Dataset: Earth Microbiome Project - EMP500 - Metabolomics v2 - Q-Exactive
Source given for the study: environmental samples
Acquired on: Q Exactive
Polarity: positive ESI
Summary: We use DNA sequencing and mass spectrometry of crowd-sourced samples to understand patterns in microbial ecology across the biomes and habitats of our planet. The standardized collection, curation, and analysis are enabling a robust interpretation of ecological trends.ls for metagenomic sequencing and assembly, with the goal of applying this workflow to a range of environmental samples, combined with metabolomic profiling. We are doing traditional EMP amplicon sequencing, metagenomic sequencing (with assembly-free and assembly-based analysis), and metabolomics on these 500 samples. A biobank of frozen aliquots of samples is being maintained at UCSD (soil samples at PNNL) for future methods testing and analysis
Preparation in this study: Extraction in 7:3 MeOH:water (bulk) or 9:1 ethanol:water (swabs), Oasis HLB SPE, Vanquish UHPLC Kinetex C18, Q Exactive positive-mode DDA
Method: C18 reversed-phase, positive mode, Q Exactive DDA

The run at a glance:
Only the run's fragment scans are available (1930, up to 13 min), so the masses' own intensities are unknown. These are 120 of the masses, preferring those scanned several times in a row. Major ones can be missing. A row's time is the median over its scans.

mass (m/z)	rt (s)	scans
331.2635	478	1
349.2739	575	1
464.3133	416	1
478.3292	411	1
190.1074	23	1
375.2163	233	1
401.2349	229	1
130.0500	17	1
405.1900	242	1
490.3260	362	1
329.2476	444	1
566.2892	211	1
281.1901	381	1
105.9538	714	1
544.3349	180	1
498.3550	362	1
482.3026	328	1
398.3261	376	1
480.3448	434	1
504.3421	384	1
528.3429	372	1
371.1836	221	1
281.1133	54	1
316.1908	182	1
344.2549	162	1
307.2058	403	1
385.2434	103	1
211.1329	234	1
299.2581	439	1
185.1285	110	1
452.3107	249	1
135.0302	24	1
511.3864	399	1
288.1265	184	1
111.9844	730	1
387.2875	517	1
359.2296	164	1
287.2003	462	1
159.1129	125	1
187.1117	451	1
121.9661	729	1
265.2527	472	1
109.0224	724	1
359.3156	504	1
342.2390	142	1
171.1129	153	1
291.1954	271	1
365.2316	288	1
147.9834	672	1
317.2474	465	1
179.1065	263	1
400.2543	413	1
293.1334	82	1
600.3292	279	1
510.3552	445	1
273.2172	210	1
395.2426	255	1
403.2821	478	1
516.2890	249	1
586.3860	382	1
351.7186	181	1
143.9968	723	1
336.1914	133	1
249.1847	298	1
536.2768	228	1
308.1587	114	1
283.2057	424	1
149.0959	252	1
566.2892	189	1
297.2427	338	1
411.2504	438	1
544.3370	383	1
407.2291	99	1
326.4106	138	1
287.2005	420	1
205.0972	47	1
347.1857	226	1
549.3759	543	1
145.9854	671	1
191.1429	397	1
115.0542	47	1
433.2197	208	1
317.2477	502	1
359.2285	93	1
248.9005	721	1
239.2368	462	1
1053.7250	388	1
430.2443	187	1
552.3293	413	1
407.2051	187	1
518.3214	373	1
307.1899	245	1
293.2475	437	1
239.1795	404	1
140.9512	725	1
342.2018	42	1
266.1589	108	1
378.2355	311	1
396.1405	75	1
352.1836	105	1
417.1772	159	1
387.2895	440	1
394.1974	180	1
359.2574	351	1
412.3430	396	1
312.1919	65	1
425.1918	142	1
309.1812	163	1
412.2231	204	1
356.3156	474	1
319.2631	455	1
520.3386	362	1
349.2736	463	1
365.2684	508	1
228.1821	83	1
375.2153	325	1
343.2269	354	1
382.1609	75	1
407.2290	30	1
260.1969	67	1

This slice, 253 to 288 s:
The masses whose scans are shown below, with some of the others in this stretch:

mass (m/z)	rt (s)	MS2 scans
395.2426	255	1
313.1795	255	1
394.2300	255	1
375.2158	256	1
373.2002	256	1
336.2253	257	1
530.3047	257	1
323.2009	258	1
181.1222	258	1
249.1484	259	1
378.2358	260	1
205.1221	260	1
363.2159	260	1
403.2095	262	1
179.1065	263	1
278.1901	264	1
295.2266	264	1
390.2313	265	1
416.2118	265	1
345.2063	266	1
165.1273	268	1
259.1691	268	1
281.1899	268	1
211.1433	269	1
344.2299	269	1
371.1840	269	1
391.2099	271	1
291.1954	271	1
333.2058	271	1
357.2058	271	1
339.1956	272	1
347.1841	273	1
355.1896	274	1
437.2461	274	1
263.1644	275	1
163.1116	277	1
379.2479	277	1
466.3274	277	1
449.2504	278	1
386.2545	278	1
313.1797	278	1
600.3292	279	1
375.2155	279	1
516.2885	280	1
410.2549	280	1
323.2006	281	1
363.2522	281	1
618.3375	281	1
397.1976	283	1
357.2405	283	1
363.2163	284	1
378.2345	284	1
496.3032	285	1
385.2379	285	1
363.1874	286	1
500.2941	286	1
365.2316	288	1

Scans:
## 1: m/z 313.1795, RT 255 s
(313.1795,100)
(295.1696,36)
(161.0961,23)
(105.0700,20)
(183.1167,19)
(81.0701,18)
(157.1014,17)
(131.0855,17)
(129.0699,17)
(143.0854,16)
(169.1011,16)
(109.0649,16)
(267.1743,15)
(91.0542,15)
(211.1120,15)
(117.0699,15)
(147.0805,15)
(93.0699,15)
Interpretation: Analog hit: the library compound | CCCCC=CC=CC1=C(C=CCCCCC(=O)O)CCC1=O | [M+H]+ | delta -4.0313 | -H4. Formula C20H24O3, [M+H]+. Likely change: four fewer hydrogens (two more double bonds or rings). The link is tentative.
Peak assignments:
313.1795 = C20H25O3+ (precursor)
295.1696 = C20H23O2+ (loss of H2O)
267.1743 = C19H23O+ (loss of CH2O2)
211.1120 = C15H15O+
183.1167 = C14H15+
169.1011 = C13H13+
161.0961 = C11H13O+
157.1014 = C12H13+
147.0805 = C10H11O+
143.0854 = C11H11+
131.0855 = C10H11+
129.0699 = C10H9+
117.0699 = C9H9+
105.0700 = C8H9+
93.0699 = C7H9+
91.0542 = C7H7+
81.0701 = C6H9+

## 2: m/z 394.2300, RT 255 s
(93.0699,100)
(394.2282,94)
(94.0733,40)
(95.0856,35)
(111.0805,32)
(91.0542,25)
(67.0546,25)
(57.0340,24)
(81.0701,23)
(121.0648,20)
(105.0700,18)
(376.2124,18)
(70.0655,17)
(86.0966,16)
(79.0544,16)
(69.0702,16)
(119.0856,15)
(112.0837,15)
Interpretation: Small ions: 121.0648 C8H9O+, 119.0856 C9H11+, 111.0805 C7H11O+, 105.0700 C8H9+, 95.0856 C7H11+, 93.0699 C7H9+, 91.0542 C7H7+, 86.0966 C5H12N+, 81.0701 C6H9+, 79.0544 C6H7+, 70.0655 C4H8N+, 69.0702 C5H9+, 67.0546 C5H7+, 57.0340 C3H5O+.

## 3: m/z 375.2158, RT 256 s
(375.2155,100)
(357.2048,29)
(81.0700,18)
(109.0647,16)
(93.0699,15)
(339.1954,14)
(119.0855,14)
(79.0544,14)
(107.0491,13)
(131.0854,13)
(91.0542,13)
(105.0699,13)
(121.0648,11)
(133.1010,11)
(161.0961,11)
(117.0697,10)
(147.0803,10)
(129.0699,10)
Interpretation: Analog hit: Bufarenogin | CC12CCC(O)CC1CCC1C2C(=O)C(O)C2(C)C(c3ccc(=O)oc3)CCC12O | [M+H]+ | delta -42.0106 | -C2H2O. So [M+H]+ of C22H30O5. The link is tentative.
Peak assignments:
375.2155 = C22H31O5+ (precursor)
357.2048 = C22H29O4+ (loss of H2O)
161.0961 = C11H13O+
147.0803 = C10H11O+
133.1010 = C10H13+
131.0854 = C10H11+
129.0699 = C10H9+
121.0648 = C8H9O+
119.0855 = C9H11+
117.0697 = C9H9+
109.0647 = C7H9O+
107.0491 = C7H7O+
105.0699 = C8H9+
93.0699 = C7H9+
91.0542 = C7H7+
81.0700 = C6H9+
79.0544 = C6H7+

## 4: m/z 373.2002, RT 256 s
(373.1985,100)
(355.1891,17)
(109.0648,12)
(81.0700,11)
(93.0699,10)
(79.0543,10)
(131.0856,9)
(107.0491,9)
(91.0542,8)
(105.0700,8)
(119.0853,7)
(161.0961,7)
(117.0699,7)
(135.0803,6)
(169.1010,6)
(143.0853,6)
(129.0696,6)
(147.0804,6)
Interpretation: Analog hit: Canrenoic acid | CC12CCC(=O)C=C1C=CC1C2CCC2(C)C1CCC2(O)CCC(=O)O | [M+H]+ | delta +13.9793 | +O -H2. Likely C22H28O5, observed as [M+H]+. The link is tentative.
Peak assignments:
373.1985 = C22H29O5+ (precursor)
169.1010 = C13H13+
161.0961 = C11H13O+
147.0804 = C10H11O+
143.0853 = C11H11+
135.0803 = C9H11O+
131.0856 = C10H11+
129.0696 = C10H9+
119.0853 = C9H11+
117.0699 = C9H9+
109.0648 = C7H9O+
107.0491 = C7H7O+
105.0700 = C8H9+
93.0699 = C7H9+
91.0542 = C7H7+
81.0700 = C6H9+
79.0543 = C6H7+

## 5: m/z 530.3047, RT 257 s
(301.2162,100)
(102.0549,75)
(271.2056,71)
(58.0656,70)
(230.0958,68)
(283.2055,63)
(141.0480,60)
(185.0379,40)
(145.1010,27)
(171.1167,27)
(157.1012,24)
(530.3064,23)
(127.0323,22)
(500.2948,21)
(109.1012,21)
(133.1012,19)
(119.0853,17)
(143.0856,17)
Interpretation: Precursor loses CH2O to 500.2948. Ranked ion formulas (unconfirmed): C29H44N3O4S+, score 0.74. Top candidate: [M+H]+ of C29H43N3O4S. Under C29H44N3O4S+: fragment formulas: 500.2948 C28H42N3O3S+, 301.2162 C20H29O2+, 283.2055 C20H27O+, 271.2056 C19H27O+, 171.1167 C13H15+, 157.1012 C12H13+, 145.1010 C11H13+, 143.0856 C11H11+, 141.0480 C6H9N2S+, 133.1012 C10H13+, 127.0323 C5H7N2S+, 119.0853 C9H11+, 109.1012 C8H13+, 102.0549 C4H8NO2+, 58.0656 C3H8N+.

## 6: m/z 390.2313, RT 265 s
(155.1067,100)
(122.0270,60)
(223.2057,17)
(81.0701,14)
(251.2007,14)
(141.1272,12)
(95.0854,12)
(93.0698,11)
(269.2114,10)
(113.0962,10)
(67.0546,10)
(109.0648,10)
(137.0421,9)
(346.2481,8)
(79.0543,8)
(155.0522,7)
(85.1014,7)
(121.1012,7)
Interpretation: Ion C19H36NO5S+, likely [M+H]+ of C19H35NO5S; structure open. Estimated probability 0.93.
Peak assignments:
269.2114 = C16H29O3+
251.2007 = C16H27O2+
223.2057 = C15H27O+
155.1067 = C9H15O2+
155.0522 = C8H11OS+
141.1272 = C9H17O+
137.0421 = C8H9S+
122.0270 = C3H8NO2S+
121.1012 = C9H13+
113.0962 = C7H13O+
109.0648 = C7H9O+
95.0854 = C7H11+
93.0698 = C7H9+
85.1014 = C6H13+
81.0701 = C6H9+
79.0543 = C6H7+
67.0546 = C5H7+

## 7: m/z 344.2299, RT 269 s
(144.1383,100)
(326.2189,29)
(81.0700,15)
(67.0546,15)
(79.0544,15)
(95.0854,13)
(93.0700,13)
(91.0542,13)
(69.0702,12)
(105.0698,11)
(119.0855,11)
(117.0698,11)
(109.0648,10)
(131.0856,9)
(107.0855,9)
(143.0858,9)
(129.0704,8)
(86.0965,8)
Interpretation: Best ion formula, uncertain: C22H31O3+. What was isolated is the M+1 isotope of that ion. Estimated probability 0.88.

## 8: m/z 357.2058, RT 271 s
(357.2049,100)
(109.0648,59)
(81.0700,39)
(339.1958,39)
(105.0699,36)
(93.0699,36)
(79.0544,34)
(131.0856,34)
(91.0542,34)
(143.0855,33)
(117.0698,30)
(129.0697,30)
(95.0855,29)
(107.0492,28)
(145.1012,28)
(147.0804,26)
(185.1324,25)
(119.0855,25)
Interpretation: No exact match. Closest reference: Plomestane, C#CCC12CCC(=O)C=C1CCC1C3CCC(=O)C3(C)CCC12 ([M+H]+ 311.2006), shifted by +46.0055 (+CH2O2). Formula C22H28O4, [M+H]+. The link is tentative.
Peak assignments:
357.2049 = C22H29O4+ (precursor)
339.1958 = C22H27O3+ (loss of H2O)
147.0804 = C10H11O+
145.1012 = C11H13+
143.0855 = C11H11+
131.0856 = C10H11+
129.0697 = C10H9+
119.0855 = C9H11+
117.0698 = C9H9+
109.0648 = C7H9O+
107.0492 = C7H7O+
105.0699 = C8H9+
95.0855 = C7H11+
93.0699 = C7H9+
91.0542 = C7H7+
81.0700 = C6H9+
79.0544 = C6H7+

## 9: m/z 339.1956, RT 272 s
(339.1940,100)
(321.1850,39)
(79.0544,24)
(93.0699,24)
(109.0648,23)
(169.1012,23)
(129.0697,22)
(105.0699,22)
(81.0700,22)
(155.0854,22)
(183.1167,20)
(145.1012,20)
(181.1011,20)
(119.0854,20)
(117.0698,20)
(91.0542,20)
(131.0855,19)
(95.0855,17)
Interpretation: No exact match. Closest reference: Iloprost, CC#CCC(C)C(O)C=CC1C(O)CC2CC(=CCCCC(=O)O)CC21 ([M+H-2H2O]+ 325.2162), shifted by +13.9793 (+O -H2). Ion formula C22H27O3+. The link is tentative.
Peak assignments:
339.1940 = C22H27O3+ (precursor)
321.1850 = C22H25O2+ (loss of H2O)
183.1167 = C14H15+
181.1011 = C14H13+
169.1012 = C13H13+
155.0854 = C12H11+
145.1012 = C11H13+
131.0855 = C10H11+
129.0697 = C10H9+
119.0854 = C9H11+
117.0698 = C9H9+
109.0648 = C7H9O+
105.0699 = C8H9+
95.0855 = C7H11+
93.0699 = C7H9+
91.0542 = C7H7+
81.0700 = C6H9+
79.0544 = C6H7+

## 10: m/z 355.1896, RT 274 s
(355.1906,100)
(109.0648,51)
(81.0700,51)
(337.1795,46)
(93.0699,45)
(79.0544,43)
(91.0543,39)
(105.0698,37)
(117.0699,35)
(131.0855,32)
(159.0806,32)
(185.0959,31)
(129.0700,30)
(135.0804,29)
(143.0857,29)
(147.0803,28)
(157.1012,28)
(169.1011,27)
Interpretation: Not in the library, but it fragments like Canrenoic acid (CC12CCC(=O)C=C1C=CC1C2CCC2(C)C1CCC2(O)CCC(=O)O) offset by -4.0313 = -H4. So [M+H]+ of C22H26O4. The scaffold is a hypothesis.
Peak assignments:
355.1906 = C22H27O4+ (precursor)
169.1011 = C13H13+
159.0806 = C11H11O+
157.1012 = C12H13+
147.0803 = C10H11O+
143.0857 = C11H11+
135.0804 = C9H11O+
131.0855 = C10H11+
129.0700 = C10H9+
117.0699 = C9H9+
109.0648 = C7H9O+
105.0698 = C8H9+
93.0699 = C7H9+
91.0543 = C7H7+
81.0700 = C6H9+
79.0544 = C6H7+

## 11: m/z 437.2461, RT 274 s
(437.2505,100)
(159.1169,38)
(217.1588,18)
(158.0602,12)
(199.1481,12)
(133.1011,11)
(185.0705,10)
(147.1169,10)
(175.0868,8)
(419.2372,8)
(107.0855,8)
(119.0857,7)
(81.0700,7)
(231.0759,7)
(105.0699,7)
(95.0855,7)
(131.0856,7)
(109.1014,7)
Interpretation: Ranked ion formulas (unconfirmed): C23H37N2O4S+, score 0.60. Top candidate: [M+H]+ of C23H36N2O4S. Under C23H37N2O4S+: fragment formulas: 419.2372 C23H35N2O3S+, 231.0759 C12H11N2O3+, 217.1588 C15H21O+, 199.1481 C15H19+, 185.0705 C11H9N2O+, 175.0868 C10H11N2O+, 159.1169 C12H15+, 158.0602 C10H8NO+, 147.1169 C11H15+, 133.1011 C10H13+, 131.0856 C10H11+, 119.0857 C9H11+, 109.1014 C8H13+, 107.0855 C8H11+, 105.0699 C8H9+, 95.0855 C7H11+, 81.0700 C6H9+.

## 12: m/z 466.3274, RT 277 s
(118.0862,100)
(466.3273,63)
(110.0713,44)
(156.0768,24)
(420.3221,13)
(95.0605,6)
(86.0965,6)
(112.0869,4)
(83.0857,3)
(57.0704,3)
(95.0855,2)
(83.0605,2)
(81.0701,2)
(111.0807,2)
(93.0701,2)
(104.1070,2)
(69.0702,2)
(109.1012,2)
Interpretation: Ion formula C25H44N3O5+; adduct and structure open. This scan alone may not settle the call. Estimated probability 0.95.
Peak assignments:
466.3273 = C25H44N3O5+ (precursor)
420.3221 = C24H42N3O3+ (loss of CH2O2)
156.0768 = C6H10N3O2+
118.0862 = C5H12NO2+
112.0869 = C5H10N3+
110.0713 = C5H8N3+
95.0605 = C5H7N2+
86.0965 = C5H12N+

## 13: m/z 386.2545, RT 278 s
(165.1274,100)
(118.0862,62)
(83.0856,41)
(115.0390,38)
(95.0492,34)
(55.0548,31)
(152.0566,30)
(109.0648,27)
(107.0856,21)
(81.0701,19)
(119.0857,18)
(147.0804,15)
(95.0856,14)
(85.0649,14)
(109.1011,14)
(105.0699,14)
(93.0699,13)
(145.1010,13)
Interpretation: Ion formula C20H36NO6+; adduct and structure open. Estimated probability 0.95.
Peak assignments:
165.1274 = C11H17O+
147.0804 = C10H11O+
145.1010 = C11H13+
119.0857 = C9H11+
115.0390 = C5H7O3+
109.1011 = C8H13+
109.0648 = C7H9O+
107.0856 = C8H11+
105.0699 = C8H9+
95.0856 = C7H11+
95.0492 = C6H7O+
93.0699 = C7H9+
85.0649 = C5H9O+
83.0856 = C6H11+
81.0701 = C6H9+
55.0548 = C4H7+

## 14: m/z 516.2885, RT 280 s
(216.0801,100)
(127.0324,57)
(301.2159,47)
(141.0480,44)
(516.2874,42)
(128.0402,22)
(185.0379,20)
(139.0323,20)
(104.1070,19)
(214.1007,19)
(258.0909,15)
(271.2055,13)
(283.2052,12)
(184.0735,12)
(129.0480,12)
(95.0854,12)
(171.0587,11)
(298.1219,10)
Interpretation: Small ions: 104.1070 C5H14NO+, 95.0854 C7H11+. Ranked ion formulas (unconfirmed): C28H42N3O4S+, score 0.32.

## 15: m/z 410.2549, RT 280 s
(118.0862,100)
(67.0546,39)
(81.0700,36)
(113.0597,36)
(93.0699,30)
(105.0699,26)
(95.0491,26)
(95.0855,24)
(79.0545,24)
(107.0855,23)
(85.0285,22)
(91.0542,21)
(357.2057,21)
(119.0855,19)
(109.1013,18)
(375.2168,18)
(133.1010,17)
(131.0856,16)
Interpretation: Ion formula C22H36NO6+; adduct and structure open. Estimated probability 0.98.
Peak assignments:
375.2168 = C22H31O5+ (loss of H2O + NH3)
357.2057 = C22H29O4+ (loss of 2 H2O + NH3)
133.1010 = C10H13+
131.0856 = C10H11+
119.0855 = C9H11+
113.0597 = C6H9O2+
109.1013 = C8H13+
107.0855 = C8H11+
105.0699 = C8H9+
95.0855 = C7H11+
95.0491 = C6H7O+
93.0699 = C7H9+
91.0542 = C7H7+
85.0285 = C4H5O2+
81.0700 = C6H9+
79.0545 = C6H7+
67.0546 = C5H7+

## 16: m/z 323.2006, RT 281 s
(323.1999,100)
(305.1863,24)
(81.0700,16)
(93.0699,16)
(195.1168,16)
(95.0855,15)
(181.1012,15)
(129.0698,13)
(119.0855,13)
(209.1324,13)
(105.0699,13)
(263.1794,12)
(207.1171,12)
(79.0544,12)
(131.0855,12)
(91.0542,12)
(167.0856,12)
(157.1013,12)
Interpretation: Ion formula C22H27O2+; adduct and structure open. Estimated probability 1.00.
Peak assignments:
323.1999 = C22H27O2+ (precursor)
263.1794 = C20H23+ (loss of C2H4O2)
209.1324 = C16H17+
207.1171 = C16H15+
195.1168 = C15H15+
181.1012 = C14H13+
167.0856 = C13H11+
157.1013 = C12H13+
131.0855 = C10H11+
129.0698 = C10H9+
119.0855 = C9H11+
105.0699 = C8H9+
95.0855 = C7H11+
93.0699 = C7H9+
91.0542 = C7H7+
81.0700 = C6H9+
79.0544 = C6H7+

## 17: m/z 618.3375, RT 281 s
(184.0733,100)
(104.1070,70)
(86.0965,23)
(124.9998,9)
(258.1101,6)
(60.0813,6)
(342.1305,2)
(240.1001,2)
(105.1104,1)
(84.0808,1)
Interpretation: Ion C30H53NO10P+, likely [M+H]+ of C30H52NO10P; structure open. Estimated probability 0.75. Class: Glycerophospholipids.
Peak assignments:
258.1101 = C8H21NO6P+
184.0733 = C5H15NO4P+
124.9998 = C2H6O4P+
104.1070 = C5H14NO+
86.0965 = C5H12N+
60.0813 = C3H10N+

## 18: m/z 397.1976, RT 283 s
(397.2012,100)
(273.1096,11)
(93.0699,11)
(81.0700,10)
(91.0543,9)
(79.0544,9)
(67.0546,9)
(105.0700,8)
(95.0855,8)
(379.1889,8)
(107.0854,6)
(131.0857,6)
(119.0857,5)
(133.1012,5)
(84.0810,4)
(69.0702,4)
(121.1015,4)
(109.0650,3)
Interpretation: Small ions: 133.1012 C10H13+, 131.0857 C10H11+, 121.1015 C9H13+, 119.0857 C9H11+, 109.0650 C7H9O+, 107.0854 C8H11+, 105.0700 C8H9+, 95.0855 C7H11+, 93.0699 C7H9+, 91.0543 C7H7+, 84.0810 C5H10N+, 81.0700 C6H9+, 79.0544 C6H7+, 69.0702 C5H9+, 67.0546 C5H7+. Ranked ion formulas (unconfirmed): C20H33N2O2S2+, score 0.17.

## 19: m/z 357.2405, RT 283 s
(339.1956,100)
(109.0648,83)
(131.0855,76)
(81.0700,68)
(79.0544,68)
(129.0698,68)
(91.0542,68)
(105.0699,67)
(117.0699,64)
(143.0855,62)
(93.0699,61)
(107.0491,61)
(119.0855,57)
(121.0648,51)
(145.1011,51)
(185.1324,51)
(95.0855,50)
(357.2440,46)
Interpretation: Best ion formula, uncertain: C23H33O3+. Estimated probability 0.70.
Peak assignments:
357.2440 = C23H33O3+ (precursor)
185.1324 = C14H17+
145.1011 = C11H13+
143.0855 = C11H11+
131.0855 = C10H11+
129.0698 = C10H9+
121.0648 = C8H9O+
119.0855 = C9H11+
117.0699 = C9H9+
109.0648 = C7H9O+
107.0491 = C7H7O+
105.0699 = C8H9+
95.0855 = C7H11+
93.0699 = C7H9+
91.0542 = C7H7+
81.0700 = C6H9+
79.0544 = C6H7+

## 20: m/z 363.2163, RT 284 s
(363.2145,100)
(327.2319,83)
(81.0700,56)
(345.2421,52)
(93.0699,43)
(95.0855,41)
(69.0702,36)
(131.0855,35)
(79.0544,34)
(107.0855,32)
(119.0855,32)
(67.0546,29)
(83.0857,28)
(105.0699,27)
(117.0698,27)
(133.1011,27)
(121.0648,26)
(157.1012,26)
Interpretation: Ion formula C21H31O5+; adduct and structure open. Estimated probability 0.92.
Peak assignments:
363.2145 = C21H31O5+ (precursor)
157.1012 = C12H13+
133.1011 = C10H13+
131.0855 = C10H11+
121.0648 = C8H9O+
119.0855 = C9H11+
117.0698 = C9H9+
107.0855 = C8H11+
105.0699 = C8H9+
95.0855 = C7H11+
93.0699 = C7H9+
83.0857 = C6H11+
81.0700 = C6H9+
79.0544 = C6H7+
69.0702 = C5H9+
67.0546 = C5H7+

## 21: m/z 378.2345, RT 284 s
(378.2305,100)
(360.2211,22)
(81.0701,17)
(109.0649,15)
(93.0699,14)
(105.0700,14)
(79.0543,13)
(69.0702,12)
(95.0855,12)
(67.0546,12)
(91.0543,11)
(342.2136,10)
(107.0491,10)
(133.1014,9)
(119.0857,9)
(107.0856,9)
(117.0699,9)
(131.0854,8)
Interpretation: Precursor loses 2 H2O to 342.2136. Small ions: 133.1014 C10H13+, 131.0854 C10H11+, 119.0857 C9H11+, 117.0699 C9H9+, 109.0649 C7H9O+, 107.0856 C8H11+, 107.0491 C7H7O+, 105.0700 C8H9+, 95.0855 C7H11+, 93.0699 C7H9+, 91.0543 C7H7+, 81.0701 C6H9+, 79.0543 C6H7+, 69.0702 C5H9+, 67.0546 C5H7+.

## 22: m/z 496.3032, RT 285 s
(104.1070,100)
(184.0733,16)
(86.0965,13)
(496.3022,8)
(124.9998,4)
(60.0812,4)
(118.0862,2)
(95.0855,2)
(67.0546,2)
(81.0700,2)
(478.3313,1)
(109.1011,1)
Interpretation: Probably PC 15:0, C23H46NO8P, as [M+H]+. Estimated probability 0.89.
Peak assignments:
496.3022 = C23H47NO8P+ (precursor)
184.0733 = C5H15NO4P+
124.9998 = C2H6O4P+
104.1070 = C5H14NO+
86.0965 = C5H12N+
60.0812 = C3H10N+

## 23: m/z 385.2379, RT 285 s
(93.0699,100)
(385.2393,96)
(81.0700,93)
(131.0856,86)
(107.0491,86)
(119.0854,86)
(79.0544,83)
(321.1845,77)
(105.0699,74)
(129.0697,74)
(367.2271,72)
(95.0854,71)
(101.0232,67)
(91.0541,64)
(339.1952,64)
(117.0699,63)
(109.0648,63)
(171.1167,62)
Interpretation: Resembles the [M+H]+ spectrum of Bufalin (CC12CCC(O)CC1CCC1C2CCC2(C)C(c3ccc(=O)oc3)CCC12O, m/z 387.2530); the precursor differs by -H2. Likely C24H32O4, observed as [M+H]+. The scaffold is a hypothesis.
Peak assignments:
385.2393 = C24H33O4+ (precursor)
171.1167 = C13H15+
131.0856 = C10H11+
129.0697 = C10H9+
119.0854 = C9H11+
117.0699 = C9H9+
107.0491 = C7H7O+
105.0699 = C8H9+
95.0854 = C7H11+
93.0699 = C7H9+
91.0541 = C7H7+
81.0700 = C6H9+
79.0544 = C6H7+

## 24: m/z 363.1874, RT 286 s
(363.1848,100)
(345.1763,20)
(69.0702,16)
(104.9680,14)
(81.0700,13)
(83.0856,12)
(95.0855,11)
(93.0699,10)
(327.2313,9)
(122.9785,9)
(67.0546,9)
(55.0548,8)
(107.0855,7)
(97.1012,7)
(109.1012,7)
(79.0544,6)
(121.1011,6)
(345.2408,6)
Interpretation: Precursor loses H2O to 345.1763. Small ions: 121.1011 C9H13+, 109.1012 C8H13+, 107.0855 C8H11+, 97.1012 C7H13+, 95.0855 C7H11+, 93.0699 C7H9+, 83.0856 C6H11+, 81.0700 C6H9+, 79.0544 C6H7+, 69.0702 C5H9+, 67.0546 C5H7+, 55.0548 C4H7+.

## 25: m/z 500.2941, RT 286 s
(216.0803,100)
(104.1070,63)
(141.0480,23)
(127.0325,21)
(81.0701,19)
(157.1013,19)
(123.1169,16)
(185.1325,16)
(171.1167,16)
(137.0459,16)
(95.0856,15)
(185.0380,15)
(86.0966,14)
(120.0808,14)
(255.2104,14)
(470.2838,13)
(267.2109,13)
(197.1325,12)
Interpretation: Precursor loses CH2O to 470.2838. Ranked ion formulas (unconfirmed): C28H42N3O3S+, score 0.58. Top candidate: [M+H]+ of C28H41N3O3S. Under C28H42N3O3S+: peaks explained: 470.2838 C27H40N3O2S+, 267.2109 C20H27+, 255.2104 C19H27+, 197.1325 C15H17+, 185.1325 C14H17+, 171.1167 C13H15+, 157.1013 C12H13+, 141.0480 C6H9N2S+, 127.0325 C5H7N2S+, 123.1169 C9H15+, 120.0808 C8H10N+, 104.1070 C5H14NO+, 95.0856 C7H11+, 86.0966 C5H12N+, 81.0701 C6H9+.

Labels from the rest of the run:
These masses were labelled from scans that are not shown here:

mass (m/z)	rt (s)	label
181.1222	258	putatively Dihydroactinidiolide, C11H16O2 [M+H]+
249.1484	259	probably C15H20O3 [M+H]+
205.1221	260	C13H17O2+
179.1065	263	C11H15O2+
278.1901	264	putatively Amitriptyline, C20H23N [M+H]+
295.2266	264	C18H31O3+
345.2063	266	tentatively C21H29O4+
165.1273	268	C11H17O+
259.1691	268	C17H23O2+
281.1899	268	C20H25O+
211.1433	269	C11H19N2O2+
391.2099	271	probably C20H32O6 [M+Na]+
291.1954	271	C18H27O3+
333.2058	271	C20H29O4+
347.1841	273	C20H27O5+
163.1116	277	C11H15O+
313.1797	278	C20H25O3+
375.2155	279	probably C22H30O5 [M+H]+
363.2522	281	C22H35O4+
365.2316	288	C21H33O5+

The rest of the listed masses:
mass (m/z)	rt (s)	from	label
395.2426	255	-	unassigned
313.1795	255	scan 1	probably C20H24O3 [M+H]+
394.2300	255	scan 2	unassigned
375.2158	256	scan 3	probably C22H30O5 [M+H]+
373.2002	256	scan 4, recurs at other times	probably C22H28O5 [M+H]+ (perhaps background, or a peak's tail)
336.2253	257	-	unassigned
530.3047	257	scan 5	unassigned
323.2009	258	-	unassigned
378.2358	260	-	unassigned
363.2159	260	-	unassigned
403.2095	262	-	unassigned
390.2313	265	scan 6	probably C19H35NO5S [M+H]+
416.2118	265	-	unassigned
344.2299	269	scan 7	perhaps an isotope peak of C22H31O3+
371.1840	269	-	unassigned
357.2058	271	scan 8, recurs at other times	probably C22H28O4 [M+H]+ (perhaps background, or a peak's tail)
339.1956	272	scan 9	C22H27O3+
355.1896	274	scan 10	probably C22H26O4 [M+H]+
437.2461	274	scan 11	unassigned
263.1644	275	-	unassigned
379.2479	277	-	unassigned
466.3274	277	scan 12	probably C25H44N3O5+
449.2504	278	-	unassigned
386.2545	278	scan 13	C20H36NO6+
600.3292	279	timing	probably [M+H-H2O]+ of the molecule that gives 618.3375 (C30H52NO10P)
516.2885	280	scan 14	unassigned
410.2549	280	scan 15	C22H36NO6+
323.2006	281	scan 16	C22H27O2+
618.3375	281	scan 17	probably C30H52NO10P [M+H]+
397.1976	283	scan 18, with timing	probably [M+Na]+ of the molecule that gives 375.2155 (C22H30O5)
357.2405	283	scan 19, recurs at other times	tentatively C23H33O3+ (perhaps background, or a peak's tail)
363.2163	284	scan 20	C21H31O5+
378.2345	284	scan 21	unassigned
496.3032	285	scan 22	likely PC 15:0, C23H46NO8P [M+H]+
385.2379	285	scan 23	probably C24H32O4 [M+H]+
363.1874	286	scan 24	unassigned
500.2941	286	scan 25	unassigned

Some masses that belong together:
- At 279 s, 2 masses probably come from one molecule, C22H30O5: 375.2155 [M+H]+ and 397.1976 [M+Na]+.
- At 281 s, 2 masses probably come from one molecule, C30H52NO10P: 618.3375 [M+H]+ and 600.3292 [M+H-H2O]+.